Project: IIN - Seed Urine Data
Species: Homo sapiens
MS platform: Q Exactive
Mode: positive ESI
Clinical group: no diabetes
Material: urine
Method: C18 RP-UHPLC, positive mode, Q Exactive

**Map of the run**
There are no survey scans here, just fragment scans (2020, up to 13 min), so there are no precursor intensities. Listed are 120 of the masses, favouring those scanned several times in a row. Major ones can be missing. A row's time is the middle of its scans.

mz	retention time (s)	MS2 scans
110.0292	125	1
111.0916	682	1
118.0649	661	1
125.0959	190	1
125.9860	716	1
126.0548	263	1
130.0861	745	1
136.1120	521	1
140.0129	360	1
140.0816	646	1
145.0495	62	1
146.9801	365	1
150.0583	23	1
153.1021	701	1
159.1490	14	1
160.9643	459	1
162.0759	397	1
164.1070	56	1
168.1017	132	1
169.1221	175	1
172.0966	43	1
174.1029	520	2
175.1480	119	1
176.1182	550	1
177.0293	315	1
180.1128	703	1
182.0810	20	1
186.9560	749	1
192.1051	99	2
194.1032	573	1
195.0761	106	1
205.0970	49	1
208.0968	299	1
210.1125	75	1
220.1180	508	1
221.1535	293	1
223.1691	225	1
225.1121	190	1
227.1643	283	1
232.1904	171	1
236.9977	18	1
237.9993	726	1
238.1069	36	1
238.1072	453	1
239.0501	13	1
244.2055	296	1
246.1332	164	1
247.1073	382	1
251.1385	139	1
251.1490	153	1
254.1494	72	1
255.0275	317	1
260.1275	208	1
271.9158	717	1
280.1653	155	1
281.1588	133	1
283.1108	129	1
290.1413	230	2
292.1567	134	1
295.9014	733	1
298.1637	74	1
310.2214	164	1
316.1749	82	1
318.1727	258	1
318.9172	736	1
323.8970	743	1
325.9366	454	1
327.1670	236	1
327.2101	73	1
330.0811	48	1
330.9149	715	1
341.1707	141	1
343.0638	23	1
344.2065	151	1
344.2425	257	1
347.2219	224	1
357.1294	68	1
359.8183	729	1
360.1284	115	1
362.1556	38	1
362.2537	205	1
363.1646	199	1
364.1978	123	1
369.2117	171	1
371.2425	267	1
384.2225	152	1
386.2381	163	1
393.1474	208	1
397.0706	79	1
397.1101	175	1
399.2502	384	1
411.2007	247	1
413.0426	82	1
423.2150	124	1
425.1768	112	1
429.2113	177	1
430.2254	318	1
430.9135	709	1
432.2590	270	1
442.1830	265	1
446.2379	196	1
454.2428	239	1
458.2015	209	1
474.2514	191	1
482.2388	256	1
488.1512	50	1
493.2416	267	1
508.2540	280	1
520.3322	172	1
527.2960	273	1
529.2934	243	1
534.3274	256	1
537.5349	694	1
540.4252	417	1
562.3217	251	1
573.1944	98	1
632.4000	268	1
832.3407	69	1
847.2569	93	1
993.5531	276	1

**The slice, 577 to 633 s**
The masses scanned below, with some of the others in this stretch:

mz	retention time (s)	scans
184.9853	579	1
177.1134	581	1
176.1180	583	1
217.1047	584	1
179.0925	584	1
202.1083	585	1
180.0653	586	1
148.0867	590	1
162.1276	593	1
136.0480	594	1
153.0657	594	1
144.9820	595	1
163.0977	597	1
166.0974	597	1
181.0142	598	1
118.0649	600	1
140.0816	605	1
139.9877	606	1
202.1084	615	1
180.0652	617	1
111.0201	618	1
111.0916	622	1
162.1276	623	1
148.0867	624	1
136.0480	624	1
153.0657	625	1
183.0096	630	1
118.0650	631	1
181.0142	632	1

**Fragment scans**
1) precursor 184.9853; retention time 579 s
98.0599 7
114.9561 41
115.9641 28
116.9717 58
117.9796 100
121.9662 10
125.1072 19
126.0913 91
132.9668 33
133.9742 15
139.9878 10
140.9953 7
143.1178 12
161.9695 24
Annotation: Reads as inorganic or metal-containing ion. Confidence 0.80.

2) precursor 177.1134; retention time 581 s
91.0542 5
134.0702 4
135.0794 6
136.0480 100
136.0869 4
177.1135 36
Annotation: Best ion formula, uncertain: C9H13N4+. Another ion of the same compound would help confirm this. Much of the strong signal is not assigned to this ion.

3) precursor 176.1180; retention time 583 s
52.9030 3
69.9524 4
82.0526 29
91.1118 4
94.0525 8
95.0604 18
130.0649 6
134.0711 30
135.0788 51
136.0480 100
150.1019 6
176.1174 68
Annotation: Best ion formula, uncertain: C10H14N3+. Confidence 0.83.
Peaks: m/z 95.0604 C5H7N2+ loss of C5H7N; m/z 130.0649 C9H8N+ loss of CH6N2; m/z 134.0711 C7H8N3+ loss of C3H6; m/z 135.0788 C7H9N3+•; m/z 150.1019 C8H12N3+ loss of C2H2; m/z 176.1174 C10H14N3+ precursor

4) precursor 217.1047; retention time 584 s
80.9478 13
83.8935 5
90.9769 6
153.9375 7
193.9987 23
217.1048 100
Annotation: Reads as inorganic or metal-containing ion. A better scan would help confirm this. Confidence 0.78.

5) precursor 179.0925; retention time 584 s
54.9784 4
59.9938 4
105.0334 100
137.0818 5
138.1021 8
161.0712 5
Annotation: Best ion formula, uncertain: C8H11N4O+. Confidence 0.82.
Peaks: m/z 137.0818 C6H9N4+ loss of C2H2O

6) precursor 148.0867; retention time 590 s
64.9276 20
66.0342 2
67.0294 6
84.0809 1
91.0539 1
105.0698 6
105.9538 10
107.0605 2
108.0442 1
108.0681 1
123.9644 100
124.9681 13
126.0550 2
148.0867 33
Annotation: Best ion formula, uncertain: C8H10N3+. Much of the strong signal is not assigned to this ion.

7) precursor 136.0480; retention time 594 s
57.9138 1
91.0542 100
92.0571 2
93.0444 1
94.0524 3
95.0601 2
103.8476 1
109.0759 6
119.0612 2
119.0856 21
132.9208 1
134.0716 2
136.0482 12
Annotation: No formula scored well. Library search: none.

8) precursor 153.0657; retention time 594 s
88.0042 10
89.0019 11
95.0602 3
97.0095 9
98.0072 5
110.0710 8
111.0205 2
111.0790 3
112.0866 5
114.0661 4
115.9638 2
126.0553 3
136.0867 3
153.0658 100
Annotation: Ion C7H9N2O2+, likely [M+H]+ of C7H8N2O2; structure open.

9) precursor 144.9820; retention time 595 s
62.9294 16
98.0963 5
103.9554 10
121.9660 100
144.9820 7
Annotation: Reads as inorganic or metal-containing ion. Confidence 0.80.

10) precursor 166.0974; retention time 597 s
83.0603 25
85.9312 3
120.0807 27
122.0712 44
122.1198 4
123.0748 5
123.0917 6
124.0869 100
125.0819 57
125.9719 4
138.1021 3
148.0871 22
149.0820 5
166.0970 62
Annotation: Ion C8H12N3O+, likely [M+H]+ of C8H11N3O; structure open. Confidence 0.86.
Possible structures for C8H11N3O [M+H]+ (probability): 0.05 N-[(2-methylpyrimidin-4-yl)methyl]acetamide, CC(=O)NCc1ccnc(C)n1; 0.05 CC(=O)Cc1cnc(C)nc1N (in silico); 0.03 Cc1ncc(CCC=O)c(N)n1 (in silico); 0.87 other
Peaks: m/z 83.0603 C4H7N2+ loss of C4H5NO; m/z 122.0712 C6H8N3+ loss of C2H4O; m/z 123.0917 C7H11N2+ loss of HNCO; m/z 124.0869 C6H10N3+ loss of C2H2O; m/z 148.0871 C8H10N3+ loss of H2O; m/z 166.0970 C8H12N3O+ precursor

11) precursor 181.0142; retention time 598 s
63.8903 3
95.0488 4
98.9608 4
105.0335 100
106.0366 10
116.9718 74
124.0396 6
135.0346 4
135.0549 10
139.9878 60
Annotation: Reads as inorganic or metal-containing ion. Confidence 0.80.

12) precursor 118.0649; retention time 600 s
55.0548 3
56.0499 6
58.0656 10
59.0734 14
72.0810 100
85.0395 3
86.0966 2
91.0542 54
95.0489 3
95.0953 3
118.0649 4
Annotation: Composition C8H8N+; not identified further.

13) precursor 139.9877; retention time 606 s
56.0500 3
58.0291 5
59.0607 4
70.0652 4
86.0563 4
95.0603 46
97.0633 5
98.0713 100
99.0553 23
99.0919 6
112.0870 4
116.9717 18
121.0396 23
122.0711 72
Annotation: No formula scored well. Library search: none.

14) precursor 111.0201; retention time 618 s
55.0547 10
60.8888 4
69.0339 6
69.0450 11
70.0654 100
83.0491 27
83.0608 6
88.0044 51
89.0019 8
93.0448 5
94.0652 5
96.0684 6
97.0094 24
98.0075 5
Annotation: No formula scored well. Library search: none.

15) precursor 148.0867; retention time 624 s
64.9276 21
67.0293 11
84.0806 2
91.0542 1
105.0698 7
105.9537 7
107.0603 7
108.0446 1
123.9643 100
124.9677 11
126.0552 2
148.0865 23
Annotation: Best ion formula, uncertain: C8H10N3+. Much of the strong signal is not assigned to this ion.

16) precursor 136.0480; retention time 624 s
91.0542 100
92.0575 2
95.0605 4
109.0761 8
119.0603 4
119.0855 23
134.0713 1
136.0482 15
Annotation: Composition C4H7N3NaO+; not identified further. Another ion of the same compound would help confirm this. Much of the strong signal is not assigned to this ion.

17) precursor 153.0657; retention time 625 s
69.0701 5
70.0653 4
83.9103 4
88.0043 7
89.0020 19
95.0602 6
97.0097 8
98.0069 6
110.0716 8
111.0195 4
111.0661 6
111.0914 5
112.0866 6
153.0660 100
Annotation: Composition C7H9N2O2+; not identified further. A better scan would help confirm this.

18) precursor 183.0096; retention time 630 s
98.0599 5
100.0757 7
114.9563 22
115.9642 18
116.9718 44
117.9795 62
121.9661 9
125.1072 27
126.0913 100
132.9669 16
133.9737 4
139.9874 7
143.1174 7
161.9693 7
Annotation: Reads as inorganic or metal-containing ion. Confidence 0.80.

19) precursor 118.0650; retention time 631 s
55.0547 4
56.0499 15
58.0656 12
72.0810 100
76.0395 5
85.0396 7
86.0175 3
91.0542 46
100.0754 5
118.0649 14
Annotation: Composition C8H8N+; not identified further.

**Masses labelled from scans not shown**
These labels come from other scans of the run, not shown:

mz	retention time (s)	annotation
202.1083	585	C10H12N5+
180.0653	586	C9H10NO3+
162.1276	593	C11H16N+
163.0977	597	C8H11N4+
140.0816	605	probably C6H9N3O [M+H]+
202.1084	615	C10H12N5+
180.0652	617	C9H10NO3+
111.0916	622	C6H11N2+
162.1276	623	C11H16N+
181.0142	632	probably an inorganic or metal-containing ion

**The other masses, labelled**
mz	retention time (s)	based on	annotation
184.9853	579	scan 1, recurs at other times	probably an inorganic or metal-containing ion (perhaps background, or a peak's tail)
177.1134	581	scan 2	tentatively C9H13N4+ (the spectrum may be mixed)
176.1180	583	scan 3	tentatively C10H14N3+
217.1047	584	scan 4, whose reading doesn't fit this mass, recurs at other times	no label (perhaps background, or a peak's tail)
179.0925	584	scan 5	tentatively C8H11N4O+
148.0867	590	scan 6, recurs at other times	tentatively C8H10N3+ (the spectrum may be mixed) (perhaps background, or a peak's tail)
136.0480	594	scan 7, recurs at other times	no label (perhaps background, or a peak's tail)
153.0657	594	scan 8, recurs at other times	probably C7H8N2O2 [M+H]+ (perhaps background, or a peak's tail)
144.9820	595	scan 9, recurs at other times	probably an inorganic or metal-containing ion (perhaps background, or a peak's tail)
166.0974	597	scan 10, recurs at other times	probably C8H11N3O [M+H]+ (perhaps background, or a peak's tail)
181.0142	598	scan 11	probably an inorganic or metal-containing ion
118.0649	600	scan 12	probably C8H8N+
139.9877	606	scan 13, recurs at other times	no label (perhaps background, or a peak's tail)
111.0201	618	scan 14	no label
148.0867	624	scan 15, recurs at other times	tentatively C8H10N3+ (the spectrum may be mixed) (perhaps background, or a peak's tail)
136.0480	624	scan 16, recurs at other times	probably C4H7N3NaO+ (the spectrum may be mixed) (perhaps background, or a peak's tail)
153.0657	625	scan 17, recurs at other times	probably C7H9N2O2+ (perhaps background, or a peak's tail)
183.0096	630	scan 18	probably an inorganic or metal-containing ion
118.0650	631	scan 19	probably C8H8N+